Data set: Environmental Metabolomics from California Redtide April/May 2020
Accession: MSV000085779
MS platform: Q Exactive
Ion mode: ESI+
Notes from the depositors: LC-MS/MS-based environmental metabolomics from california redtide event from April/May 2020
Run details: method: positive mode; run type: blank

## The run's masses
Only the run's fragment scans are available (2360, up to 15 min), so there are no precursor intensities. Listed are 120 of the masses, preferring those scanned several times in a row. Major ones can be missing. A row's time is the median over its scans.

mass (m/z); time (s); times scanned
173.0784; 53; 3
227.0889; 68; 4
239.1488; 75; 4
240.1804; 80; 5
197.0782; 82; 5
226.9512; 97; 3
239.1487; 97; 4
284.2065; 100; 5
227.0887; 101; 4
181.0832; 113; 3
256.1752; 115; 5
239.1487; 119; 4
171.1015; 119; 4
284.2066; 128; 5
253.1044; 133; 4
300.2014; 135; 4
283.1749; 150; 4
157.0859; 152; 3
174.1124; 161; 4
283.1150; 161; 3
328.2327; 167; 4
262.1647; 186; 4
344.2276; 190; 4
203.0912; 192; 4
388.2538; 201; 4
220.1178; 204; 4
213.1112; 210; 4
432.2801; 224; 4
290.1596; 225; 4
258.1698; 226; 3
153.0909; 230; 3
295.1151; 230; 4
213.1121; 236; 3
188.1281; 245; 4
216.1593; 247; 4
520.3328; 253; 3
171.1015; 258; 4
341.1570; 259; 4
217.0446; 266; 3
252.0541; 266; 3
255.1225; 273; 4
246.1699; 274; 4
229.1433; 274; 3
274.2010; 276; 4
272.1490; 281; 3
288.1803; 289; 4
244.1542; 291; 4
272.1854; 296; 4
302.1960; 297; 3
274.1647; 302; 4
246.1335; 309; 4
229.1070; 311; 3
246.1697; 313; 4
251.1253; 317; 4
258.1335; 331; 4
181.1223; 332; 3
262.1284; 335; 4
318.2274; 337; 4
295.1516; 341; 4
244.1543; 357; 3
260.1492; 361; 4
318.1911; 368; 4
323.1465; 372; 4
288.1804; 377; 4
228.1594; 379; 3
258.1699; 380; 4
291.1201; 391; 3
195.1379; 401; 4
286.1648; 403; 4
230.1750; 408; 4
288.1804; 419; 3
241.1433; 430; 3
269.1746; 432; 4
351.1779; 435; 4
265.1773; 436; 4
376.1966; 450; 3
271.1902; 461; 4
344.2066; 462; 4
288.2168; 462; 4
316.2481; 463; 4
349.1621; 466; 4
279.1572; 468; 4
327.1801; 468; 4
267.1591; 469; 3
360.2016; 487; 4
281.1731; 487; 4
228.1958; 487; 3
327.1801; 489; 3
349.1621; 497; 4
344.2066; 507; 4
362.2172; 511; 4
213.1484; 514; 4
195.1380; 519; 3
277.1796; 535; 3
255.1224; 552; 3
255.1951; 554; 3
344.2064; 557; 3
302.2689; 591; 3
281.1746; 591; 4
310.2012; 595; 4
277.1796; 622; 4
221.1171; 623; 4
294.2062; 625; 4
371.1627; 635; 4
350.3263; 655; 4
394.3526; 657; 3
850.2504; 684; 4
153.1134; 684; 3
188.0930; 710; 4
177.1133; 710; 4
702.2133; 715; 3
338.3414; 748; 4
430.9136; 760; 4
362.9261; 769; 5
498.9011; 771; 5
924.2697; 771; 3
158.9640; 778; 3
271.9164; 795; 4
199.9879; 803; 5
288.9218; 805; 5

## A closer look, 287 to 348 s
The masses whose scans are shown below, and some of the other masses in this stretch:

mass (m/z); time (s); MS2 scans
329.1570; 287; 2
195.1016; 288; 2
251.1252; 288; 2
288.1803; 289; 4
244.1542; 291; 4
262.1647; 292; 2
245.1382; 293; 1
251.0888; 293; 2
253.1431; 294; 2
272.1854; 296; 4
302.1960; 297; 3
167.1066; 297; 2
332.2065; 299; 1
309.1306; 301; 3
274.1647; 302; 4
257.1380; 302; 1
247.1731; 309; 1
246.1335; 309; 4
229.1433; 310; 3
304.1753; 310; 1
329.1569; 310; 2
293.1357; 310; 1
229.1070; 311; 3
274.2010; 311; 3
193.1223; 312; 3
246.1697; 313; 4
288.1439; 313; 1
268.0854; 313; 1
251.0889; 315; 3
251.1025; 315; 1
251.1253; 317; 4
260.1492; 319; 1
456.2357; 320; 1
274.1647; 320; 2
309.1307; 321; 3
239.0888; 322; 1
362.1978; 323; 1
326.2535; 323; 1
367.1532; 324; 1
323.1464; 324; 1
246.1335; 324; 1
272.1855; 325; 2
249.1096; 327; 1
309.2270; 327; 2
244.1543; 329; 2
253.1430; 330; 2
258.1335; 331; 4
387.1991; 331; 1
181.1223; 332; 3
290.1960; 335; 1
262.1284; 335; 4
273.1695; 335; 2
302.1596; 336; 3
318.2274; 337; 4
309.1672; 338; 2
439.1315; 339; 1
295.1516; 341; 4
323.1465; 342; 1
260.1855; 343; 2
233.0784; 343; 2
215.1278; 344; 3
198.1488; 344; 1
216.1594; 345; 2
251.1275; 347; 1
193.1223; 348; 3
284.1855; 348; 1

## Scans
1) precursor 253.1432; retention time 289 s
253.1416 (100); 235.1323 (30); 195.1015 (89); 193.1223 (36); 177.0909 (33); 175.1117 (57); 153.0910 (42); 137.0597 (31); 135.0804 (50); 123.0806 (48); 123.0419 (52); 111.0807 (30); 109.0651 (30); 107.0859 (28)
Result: Neutral losses: C2H4O2 to 193.1223, C6H10O4 to 107.0859. Small ions: 135.0804 C9H11O+, 111.0807 C7H11O+, 109.0651 C7H9O+, 107.0859 C8H11+. No formula scored well. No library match.

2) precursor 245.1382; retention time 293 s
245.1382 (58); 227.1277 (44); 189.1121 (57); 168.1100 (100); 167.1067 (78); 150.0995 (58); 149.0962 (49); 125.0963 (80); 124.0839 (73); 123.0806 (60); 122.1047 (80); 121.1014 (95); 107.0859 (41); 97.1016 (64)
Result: Likely formula C12H20O5 ([M+H]+, ion C12H21O5+).
Fragment ions: 97.1016: C7H13+; 107.0859: C8H11+; 125.0963: C8H13O+; 149.0962: C10H13O+; 167.1067: C10H15O2+; 189.1121: C9H17O4+; 227.1277: C12H19O4+; 245.1382: precursor

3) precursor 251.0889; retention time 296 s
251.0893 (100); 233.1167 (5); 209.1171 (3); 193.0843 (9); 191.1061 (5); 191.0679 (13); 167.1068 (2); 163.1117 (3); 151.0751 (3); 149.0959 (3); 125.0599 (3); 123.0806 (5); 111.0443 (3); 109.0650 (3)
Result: Likely formula C11H16O5 ([M+Na]+, ion C11H16NaO5+).
Fragment ions: 109.0650: C7H9O+; 111.0443: C6H7O2+; 125.0599: C7H9O2+; 149.0959: C10H13O+; 151.0751: C9H11O2+; 167.1068: C10H15O2+; 191.0679: C9H12NaO3+; 193.0843: C9H14NaO3+; 251.0893: precursor

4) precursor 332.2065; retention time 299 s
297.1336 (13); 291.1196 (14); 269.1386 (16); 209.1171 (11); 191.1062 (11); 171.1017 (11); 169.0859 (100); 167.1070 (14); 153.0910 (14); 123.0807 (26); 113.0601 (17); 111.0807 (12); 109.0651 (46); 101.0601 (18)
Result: Best ion formula, uncertain: C16H30NO6+.
Fragment ions: 101.0601: C5H9O2+; 109.0651: C7H9O+; 111.0807: C7H11O+; 113.0601: C6H9O2+; 153.0910: C9H13O2+; 167.1070: C10H15O2+; 169.0859: C9H13O3+; 171.1017: C9H15O3+; 269.1386: C14H21O5+

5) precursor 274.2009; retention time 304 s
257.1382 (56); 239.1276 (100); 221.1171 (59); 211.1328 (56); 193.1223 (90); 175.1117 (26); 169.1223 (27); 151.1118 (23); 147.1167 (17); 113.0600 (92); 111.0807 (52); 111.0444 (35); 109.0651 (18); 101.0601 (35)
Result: Likely formula C14H24O4 ([M+NH4]+, ion C14H28NO4+).
Fragment ions: 101.0601: C5H9O2+; 109.0651: C7H9O+; 111.0444: C6H7O2+; 111.0807: C7H11O+; 113.0600: C6H9O2+; 147.1167: C11H15+; 169.1223: C10H17O2+; 175.1117: C12H15O+; 193.1223: C12H17O2+; 211.1328: C12H19O3+

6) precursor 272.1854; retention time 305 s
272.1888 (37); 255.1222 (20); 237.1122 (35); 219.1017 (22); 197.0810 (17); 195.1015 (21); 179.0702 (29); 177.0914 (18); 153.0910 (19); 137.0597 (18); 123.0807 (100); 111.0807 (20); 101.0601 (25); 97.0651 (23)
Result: Likely formula C14H22O4 ([M+NH4]+, ion C14H26NO4+). A better scan would help confirm this.
Fragment ions: 97.0651: C6H9O+; 101.0601: C5H9O2+; 111.0807: C7H11O+; 137.0597: C8H9O2+; 153.0910: C9H13O2+; 177.0914: C11H13O2+; 195.1015: C11H15O3+; 272.1888: precursor

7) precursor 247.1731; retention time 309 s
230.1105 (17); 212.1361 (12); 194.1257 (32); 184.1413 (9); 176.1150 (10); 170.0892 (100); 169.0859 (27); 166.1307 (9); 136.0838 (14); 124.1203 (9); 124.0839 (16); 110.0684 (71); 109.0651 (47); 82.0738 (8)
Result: Best ion formula, uncertain: C12H24NO4+. The selected precursor is its M+1 isotope peak.

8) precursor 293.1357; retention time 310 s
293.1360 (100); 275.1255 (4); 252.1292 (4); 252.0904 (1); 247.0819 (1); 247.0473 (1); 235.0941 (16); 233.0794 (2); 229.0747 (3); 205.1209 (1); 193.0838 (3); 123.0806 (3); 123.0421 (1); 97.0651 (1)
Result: Best ion formula, uncertain: C14H22NaO5+.
Fragment ions: 97.0651: C6H9O+; 123.0421: C5H8NaO2+; 193.0838: C9H14NaO3+; 205.1209: C11H18NaO2+; 233.0794: C11H14NaO4+; 235.0941: C11H16NaO4+; 275.1255: C14H20NaO4+; 293.1360: precursor

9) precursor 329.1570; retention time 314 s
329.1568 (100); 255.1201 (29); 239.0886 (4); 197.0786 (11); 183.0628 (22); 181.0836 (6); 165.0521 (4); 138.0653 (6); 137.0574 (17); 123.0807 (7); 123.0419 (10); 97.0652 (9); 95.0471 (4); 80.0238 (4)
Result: Likely formula C14H26O7 ([M+Na]+, ion C14H26NaO7+).
Fragment ions: 95.0471: C4H8NaO+; 97.0652: C6H9O+; 123.0419: C5H8NaO2+; 137.0574: C6H10NaO2+; 165.0521: C7H10NaO3+; 181.0836: C8H14NaO3+; 183.0628: C7H12NaO4+; 197.0786: C8H14NaO4+; 255.1201: C11H20NaO5+; 329.1568: precursor

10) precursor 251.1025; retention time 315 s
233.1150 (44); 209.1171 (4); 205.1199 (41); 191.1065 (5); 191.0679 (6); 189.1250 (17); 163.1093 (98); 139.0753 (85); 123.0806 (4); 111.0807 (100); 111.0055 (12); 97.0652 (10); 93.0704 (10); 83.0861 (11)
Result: Best ion formula, uncertain: C12H15N2O4+.

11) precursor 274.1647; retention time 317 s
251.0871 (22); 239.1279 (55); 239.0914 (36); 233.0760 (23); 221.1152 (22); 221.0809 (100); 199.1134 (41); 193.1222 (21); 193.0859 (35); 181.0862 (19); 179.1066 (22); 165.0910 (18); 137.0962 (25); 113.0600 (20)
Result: Likely formula C13H20O5 ([M+NH4]+, ion C13H24NO5+).
Fragment ions: 113.0600: C6H9O2+; 165.0910: C10H13O2+; 179.1066: C11H15O2+; 181.0862: C10H13O3+; 193.0859: C11H13O3+; 193.1222: C12H17O2+; 239.1279: C13H19O4+

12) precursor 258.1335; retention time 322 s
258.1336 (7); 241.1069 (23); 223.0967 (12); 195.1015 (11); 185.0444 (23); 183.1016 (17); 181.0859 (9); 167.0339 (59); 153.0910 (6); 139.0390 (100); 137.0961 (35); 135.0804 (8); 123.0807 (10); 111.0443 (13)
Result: Likely formula C12H16O5 ([M+NH4]+, ion C12H20NO5+).
Fragment ions: 111.0443: C6H7O2+; 135.0804: C9H11O+; 139.0390: C7H7O3+; 153.0910: C9H13O2+; 181.0859: C10H13O3+; 183.1016: C10H15O3+; 185.0444: C8H9O5+; 195.1015: C11H15O3+; 223.0967: C12H15O4+; 241.1069: C12H17O5+; 258.1336: precursor

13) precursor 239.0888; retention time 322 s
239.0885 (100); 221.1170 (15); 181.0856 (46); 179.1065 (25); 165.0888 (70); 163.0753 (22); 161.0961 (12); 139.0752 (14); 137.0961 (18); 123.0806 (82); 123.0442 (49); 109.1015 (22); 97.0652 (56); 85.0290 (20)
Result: Likely formula C10H16O5 ([M+Na]+, ion C10H16NaO5+).
Fragment ions: 85.0290: C4H5O2+; 97.0652: C6H9O+; 109.1015: C8H13+; 123.0442: C7H7O2+; 139.0752: C8H11O2+; 163.0753: C10H11O2+; 165.0888: C8H14NaO2+; 181.0856: C10H13O3+; 239.0885: precursor

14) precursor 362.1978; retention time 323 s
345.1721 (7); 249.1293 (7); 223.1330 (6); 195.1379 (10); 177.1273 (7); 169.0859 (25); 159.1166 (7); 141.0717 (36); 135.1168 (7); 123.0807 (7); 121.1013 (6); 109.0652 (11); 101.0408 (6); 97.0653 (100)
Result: Small ions: 135.1168 C10H15+, 109.0652 C7H9O+, 97.0653 C6H9O+. No formula scored well. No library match.

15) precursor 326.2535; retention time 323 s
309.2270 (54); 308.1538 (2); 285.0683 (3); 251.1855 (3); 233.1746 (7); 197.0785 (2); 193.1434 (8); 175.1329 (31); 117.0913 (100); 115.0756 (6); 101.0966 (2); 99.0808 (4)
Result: [M+NH4]+ of C15H32O6; a weak lead is PPG (5), CC(O)COC(C)COC(C)COC(C)COC(C)CO or something close to it.
Fragment ions: 99.0808: C6H11O+; 115.0756: C6H11O2+; 117.0913: C6H13O2+; 175.1329: C9H19O3+; 193.1434: C9H21O4+; 233.1746: C12H25O4+; 309.2270: C15H33O6+
Candidates for C15H32O6 [M+NH4]+, with the chance of each: PPG (5), CC(O)COC(C)COC(C)COC(C)COC(C)CO 0.33; OCCCOCCCOCCCOCCCOCCCO 0.22; CC(O)COCC(C)OCC(C)OCC(C)OCC(C)O (in silico) 0.06; CC(O)COC(C)COCC(C)OCC(C)OCC(C)O 0.04; CC(O)COCC(C)OC(C)COCC(C)OC(C)CO 0.03; not listed 0.32

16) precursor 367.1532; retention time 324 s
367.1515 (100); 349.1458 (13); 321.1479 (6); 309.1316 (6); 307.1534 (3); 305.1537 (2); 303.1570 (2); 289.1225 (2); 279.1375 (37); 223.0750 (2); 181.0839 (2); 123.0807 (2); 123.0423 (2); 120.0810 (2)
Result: Neutral losses: CH2O2 to 321.1479. Small ions: 120.0810 C8H10N+. No formula scored well. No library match.

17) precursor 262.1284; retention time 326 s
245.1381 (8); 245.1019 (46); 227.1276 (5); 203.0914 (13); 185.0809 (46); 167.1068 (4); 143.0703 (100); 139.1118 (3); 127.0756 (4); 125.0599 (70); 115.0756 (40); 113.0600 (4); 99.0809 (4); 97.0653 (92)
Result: Ion formula C11H20NO6+; adduct and structure open.
Fragment ions: 97.0653: C6H9O+; 99.0809: C6H11O+; 113.0600: C6H9O2+; 115.0756: C6H11O2+; 125.0599: C7H9O2+; 143.0703: C7H11O3+; 167.1068: C10H15O2+; 185.0809: C9H13O4+; 203.0914: C9H15O5+; 245.1019: C11H17O6+

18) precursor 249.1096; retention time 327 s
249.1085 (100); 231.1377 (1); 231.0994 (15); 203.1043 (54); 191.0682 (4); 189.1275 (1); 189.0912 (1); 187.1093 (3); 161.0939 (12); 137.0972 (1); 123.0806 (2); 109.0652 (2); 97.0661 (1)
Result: Neutral losses: H2O to 231.0994, CH2O2 to 203.1043. Ranked ion formulas (unconfirmed): C12H18NaO4+ 0.43; C12H16F3O2+ 0.09. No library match. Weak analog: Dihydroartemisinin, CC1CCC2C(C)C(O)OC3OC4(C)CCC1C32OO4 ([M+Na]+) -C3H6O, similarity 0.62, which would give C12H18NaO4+.

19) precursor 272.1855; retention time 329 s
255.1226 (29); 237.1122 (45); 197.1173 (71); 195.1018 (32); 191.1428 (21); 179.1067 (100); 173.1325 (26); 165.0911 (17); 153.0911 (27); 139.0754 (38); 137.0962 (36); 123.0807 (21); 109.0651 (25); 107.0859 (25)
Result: Likely formula C14H22O4 ([M+NH4]+, ion C14H26NO4+).
Fragment ions: 107.0859: C8H11+; 109.0651: C7H9O+; 139.0754: C8H11O2+; 153.0911: C9H13O2+; 173.1325: C13H17+; 179.1067: C11H15O2+; 191.1428: C13H19O+; 195.1018: C11H15O3+; 197.1173: C11H17O3+

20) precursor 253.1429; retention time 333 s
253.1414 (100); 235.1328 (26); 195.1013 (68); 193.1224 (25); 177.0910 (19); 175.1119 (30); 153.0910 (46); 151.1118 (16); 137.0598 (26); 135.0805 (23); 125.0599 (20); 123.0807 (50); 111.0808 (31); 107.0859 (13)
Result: Neutral losses: H2O to 235.1328, C2H4O2 to 193.1224, C6H10O4 to 107.0859. Small ions: 151.1118 C10H15O+, 135.0805 C9H11O+, 125.0599 C7H9O2+, 111.0808 C7H11O+, 107.0859 C8H11+. No formula scored well. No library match.

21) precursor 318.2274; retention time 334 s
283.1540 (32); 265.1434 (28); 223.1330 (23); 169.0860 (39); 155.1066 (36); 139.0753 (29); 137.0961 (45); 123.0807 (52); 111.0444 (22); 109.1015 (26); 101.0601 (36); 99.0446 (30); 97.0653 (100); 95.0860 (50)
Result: Likely formula C16H28O5 ([M+NH4]+, ion C16H32NO5+). A better scan would help confirm this.
Fragment ions: 95.0860: C7H11+; 97.0653: C6H9O+; 99.0446: C5H7O2+; 101.0601: C5H9O2+; 109.1015: C8H13+; 111.0444: C6H7O2+; 139.0753: C8H11O2+; 155.1066: C9H15O2+; 169.0860: C9H13O3+; 223.1330: C13H19O3+

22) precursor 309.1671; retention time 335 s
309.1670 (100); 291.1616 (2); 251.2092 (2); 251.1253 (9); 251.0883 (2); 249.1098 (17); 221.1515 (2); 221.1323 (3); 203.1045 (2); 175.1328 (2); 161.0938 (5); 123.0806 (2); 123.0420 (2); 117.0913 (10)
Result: Small ions: 117.0913 C6H13O2+. Ranked ion formulas (unconfirmed): C15H26NaO5+ 0.09. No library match.

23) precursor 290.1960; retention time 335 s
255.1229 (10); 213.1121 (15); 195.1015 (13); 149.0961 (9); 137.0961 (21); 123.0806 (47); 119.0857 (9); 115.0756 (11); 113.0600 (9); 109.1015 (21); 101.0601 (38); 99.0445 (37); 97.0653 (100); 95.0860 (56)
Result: Likely formula C14H24O5 ([M+NH4]+, ion C14H28NO5+).
Fragment ions: 95.0860: C7H11+; 97.0653: C6H9O+; 99.0445: C5H7O2+; 101.0601: C5H9O2+; 109.1015: C8H13+; 113.0600: C6H9O2+; 115.0756: C6H11O2+; 119.0857: C9H11+; 149.0961: C10H13O+; 195.1015: C11H15O3+; 213.1121: C11H17O4+

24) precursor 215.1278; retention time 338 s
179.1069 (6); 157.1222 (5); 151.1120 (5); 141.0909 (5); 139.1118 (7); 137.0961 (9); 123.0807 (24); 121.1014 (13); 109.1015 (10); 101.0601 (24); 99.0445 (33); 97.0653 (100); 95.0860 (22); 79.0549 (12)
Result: Ion formula C11H19O4+; adduct and structure open.
Fragment ions: 79.0549: C6H7+; 95.0860: C7H11+; 97.0653: C6H9O+; 99.0445: C5H7O2+; 101.0601: C5H9O2+; 109.1015: C8H13+; 139.1118: C9H15O+; 141.0909: C8H13O2+; 151.1120: C10H15O+; 157.1222: C9H17O2+; 179.1069: C11H15O2+

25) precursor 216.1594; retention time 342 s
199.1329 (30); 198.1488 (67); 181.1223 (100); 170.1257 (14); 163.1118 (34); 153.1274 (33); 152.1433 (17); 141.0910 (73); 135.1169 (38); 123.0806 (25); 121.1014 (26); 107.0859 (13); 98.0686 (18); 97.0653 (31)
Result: Likely formula C11H21NO3 ([M+H]+, ion C11H22NO3+). A better scan would help confirm this.
Fragment ions: 97.0653: C6H9O+; 107.0859: C8H11+; 135.1169: C10H15+; 141.0910: C8H13O2+; 152.1433: C10H18N+; 153.1274: C10H17O+; 163.1118: C11H15O+; 181.1223: C11H17O2+; 198.1488: C11H20NO2+; 199.1329: C11H19O3+
Candidates for C11H21NO3 [M+H]+, with the chance of each: 11-amino-11-oxoundecanoic acid, NC(=O)CCCCCCCCCC(=O)O (in silico) 0.17; 11-amino-2-oxoundecanoic acid, NCCCCCCCCCC(=O)C(=O)O 0.03; not listed 0.80

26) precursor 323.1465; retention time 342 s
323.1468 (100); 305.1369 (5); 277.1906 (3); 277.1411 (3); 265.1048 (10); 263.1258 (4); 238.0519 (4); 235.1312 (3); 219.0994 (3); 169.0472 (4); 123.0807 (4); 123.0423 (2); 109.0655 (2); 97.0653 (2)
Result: Likely formula C15H24O6 ([M+Na]+, ion C15H24NaO6+).
Fragment ions: 97.0653: C6H9O+; 109.0655: C7H9O+; 123.0423: C5H8NaO2+; 169.0472: C6H10NaO4+; 219.0994: C11H16NaO3+; 235.1312: C12H20NaO3+; 263.1258: C13H20NaO4+; 265.1048: C12H18NaO5+; 277.1411: C14H22NaO4+; 305.1369: C15H22NaO5+; 323.1468: precursor

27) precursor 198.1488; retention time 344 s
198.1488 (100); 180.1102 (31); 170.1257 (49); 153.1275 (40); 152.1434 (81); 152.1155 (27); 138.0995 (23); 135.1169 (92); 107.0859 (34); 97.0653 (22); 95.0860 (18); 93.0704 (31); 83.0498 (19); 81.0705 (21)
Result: Comes out with scan 25, and the two masses fit one molecule, C11H21NO3, as [M+H]+ there and [M+H-H2O]+ here. The ion is then C11H20NO2+.
Fragment ions: 81.0705: C6H9+; 83.0498: C5H7O+; 93.0704: C7H9+; 95.0860: C7H11+; 97.0653: C6H9O+; 107.0859: C8H11+; 135.1169: C10H15+; 152.1434: C10H18N+; 153.1275: C10H17O+; 198.1488: precursor

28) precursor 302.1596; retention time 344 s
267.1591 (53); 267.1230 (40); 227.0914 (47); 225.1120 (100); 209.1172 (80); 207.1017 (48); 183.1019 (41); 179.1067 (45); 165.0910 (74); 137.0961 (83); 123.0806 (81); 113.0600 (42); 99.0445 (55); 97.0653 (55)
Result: Likely formula C14H20O6 ([M+NH4]+, ion C14H24NO6+).
Fragment ions: 97.0653: C6H9O+; 99.0445: C5H7O2+; 113.0600: C6H9O2+; 165.0910: C10H13O2+; 179.1067: C11H15O2+; 183.1019: C10H15O3+; 207.1017: C12H15O3+; 209.1172: C12H17O3+; 225.1120: C12H17O4+; 227.0914: C11H15O5+; 267.1230: C14H19O5+

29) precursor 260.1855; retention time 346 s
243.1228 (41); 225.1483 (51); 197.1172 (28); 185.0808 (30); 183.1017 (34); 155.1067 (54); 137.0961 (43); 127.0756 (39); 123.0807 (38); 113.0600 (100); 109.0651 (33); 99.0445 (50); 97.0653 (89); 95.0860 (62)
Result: Likely formula C13H22O4 ([M+NH4]+, ion C13H26NO4+).
Fragment ions: 95.0860: C7H11+; 97.0653: C6H9O+; 99.0445: C5H7O2+; 109.0651: C7H9O+; 113.0600: C6H9O2+; 127.0756: C7H11O2+; 155.1067: C9H15O2+; 183.1017: C10H15O3+; 197.1172: C11H17O3+; 225.1483: C13H21O3+

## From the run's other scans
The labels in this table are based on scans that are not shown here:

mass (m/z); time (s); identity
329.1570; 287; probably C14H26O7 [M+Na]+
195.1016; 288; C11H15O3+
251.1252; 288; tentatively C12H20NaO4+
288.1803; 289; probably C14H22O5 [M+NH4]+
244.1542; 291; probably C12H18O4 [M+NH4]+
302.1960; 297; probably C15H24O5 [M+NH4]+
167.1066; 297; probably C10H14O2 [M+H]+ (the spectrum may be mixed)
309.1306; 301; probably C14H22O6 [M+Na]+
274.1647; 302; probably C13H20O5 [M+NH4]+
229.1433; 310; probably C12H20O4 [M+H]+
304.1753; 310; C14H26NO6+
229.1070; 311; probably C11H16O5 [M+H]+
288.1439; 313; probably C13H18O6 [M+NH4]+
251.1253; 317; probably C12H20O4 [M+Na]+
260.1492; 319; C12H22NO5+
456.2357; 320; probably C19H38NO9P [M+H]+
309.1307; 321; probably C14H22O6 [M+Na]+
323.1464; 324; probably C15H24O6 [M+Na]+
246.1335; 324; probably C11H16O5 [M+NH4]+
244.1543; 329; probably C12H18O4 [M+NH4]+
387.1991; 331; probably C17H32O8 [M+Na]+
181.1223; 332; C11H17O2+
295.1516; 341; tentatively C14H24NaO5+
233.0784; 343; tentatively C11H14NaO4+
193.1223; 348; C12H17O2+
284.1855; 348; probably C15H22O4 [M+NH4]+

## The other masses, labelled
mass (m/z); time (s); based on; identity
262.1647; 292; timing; probably [M+NH4]+ of the molecule that gives 245.1382 (C12H20O5)
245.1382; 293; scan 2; probably C12H20O5 [M+H]+
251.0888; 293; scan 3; probably C11H16O5 [M+Na]+
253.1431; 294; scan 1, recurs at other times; unassigned (perhaps background, or a peak's tail)
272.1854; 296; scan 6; probably C14H22O4 [M+NH4]+
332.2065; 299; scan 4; tentatively C16H30NO6+
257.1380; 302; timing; probably [M+H]+ of the molecule that gives 274.1647 (C13H20O5)
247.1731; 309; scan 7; perhaps an isotope peak of C12H24NO4+
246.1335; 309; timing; probably [M+NH4]+ of the molecule that gives 229.1070 (C11H16O5)
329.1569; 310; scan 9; probably C14H26O7 [M+Na]+
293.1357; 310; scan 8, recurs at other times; tentatively C14H22NaO5+ (perhaps background, or a peak's tail)
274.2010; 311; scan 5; probably C14H24O4 [M+NH4]+
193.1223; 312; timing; probably [M+H-2H2O]+ of the molecule that gives 229.1433 (C12H20O4)
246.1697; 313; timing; probably [M+NH4]+ of the molecule that gives 229.1433 (C12H20O4)
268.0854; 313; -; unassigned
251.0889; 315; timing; probably [M+Na]+ of the molecule that gives 229.1070 (C11H16O5)
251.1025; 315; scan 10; tentatively C12H15N2O4+
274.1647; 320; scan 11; probably C13H20O5 [M+NH4]+
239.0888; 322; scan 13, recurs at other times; probably C10H16O5 [M+Na]+ (perhaps background, or a peak's tail)
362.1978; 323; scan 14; unassigned
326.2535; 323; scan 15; tentatively PPG (5) or an isomer, C15H32O6 [M+NH4]+, usually a lab contaminant
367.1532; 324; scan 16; unassigned
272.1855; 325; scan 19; probably C14H22O4 [M+NH4]+
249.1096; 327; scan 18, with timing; probably [M+Na]+ of the molecule that gives 244.1543 (C12H18O4)
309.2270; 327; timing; probably [M+H]+ of the molecule that gives 326.2535 (tentatively PPG (5) or an isomer), usually a lab contaminant
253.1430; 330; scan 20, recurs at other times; unassigned (perhaps background, or a peak's tail)
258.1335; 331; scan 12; probably C12H16O5 [M+NH4]+
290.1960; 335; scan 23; probably C14H24O5 [M+NH4]+
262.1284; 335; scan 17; C11H20NO6+
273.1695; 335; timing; probably [M+H]+ of the molecule that gives 290.1960 (C14H24O5)
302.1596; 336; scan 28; probably C14H20O6 [M+NH4]+
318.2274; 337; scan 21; probably C16H28O5 [M+NH4]+
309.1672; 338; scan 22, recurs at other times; unassigned (perhaps background, or a peak's tail)
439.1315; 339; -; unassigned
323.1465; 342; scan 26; probably C15H24O6 [M+Na]+
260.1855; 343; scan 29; probably C13H22O4 [M+NH4]+
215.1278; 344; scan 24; C11H19O4+
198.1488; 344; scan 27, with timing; probably [M+H-H2O]+ of the molecule that gives 216.1594 (C11H21NO3)
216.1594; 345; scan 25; probably C11H21NO3 [M+H]+
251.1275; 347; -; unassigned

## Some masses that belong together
- At 293 s, 2 masses probably come from one molecule, C12H20O5: 245.1382 [M+H]+ and 262.1647 [M+NH4]+.
- At 302 s, 2 masses probably come from one molecule, C13H20O5: 274.1647 [M+NH4]+ and 257.1380 [M+H]+.
- At 310 s, 3 masses probably come from one molecule, C12H20O4: 229.1433 [M+H]+, 246.1697 [M+NH4]+ and 193.1223 [M+H-2H2O]+.
- At 311 s, 3 masses probably come from one molecule, C11H16O5: 229.1070 [M+H]+, 251.0889 [M+Na]+ and 246.1335 [M+NH4]+.
- At 323 s, 2 masses probably come from one molecule, tentatively PPG (5) or an isomer (C15H32O6), usually a lab contaminant: 326.2535 [M+NH4]+ and 309.2270 [M+H]+.
- At 329 s, 2 masses probably come from one molecule, C12H18O4: 244.1543 [M+NH4]+ and 249.1096 [M+Na]+.
- At 335 s, 2 masses probably come from one molecule, C14H24O5: 290.1960 [M+NH4]+ and 273.1695 [M+H]+.
- At 345 s, 2 masses probably come from one molecule, C11H21NO3: 216.1594 [M+H]+ and 198.1488 [M+H-H2O]+.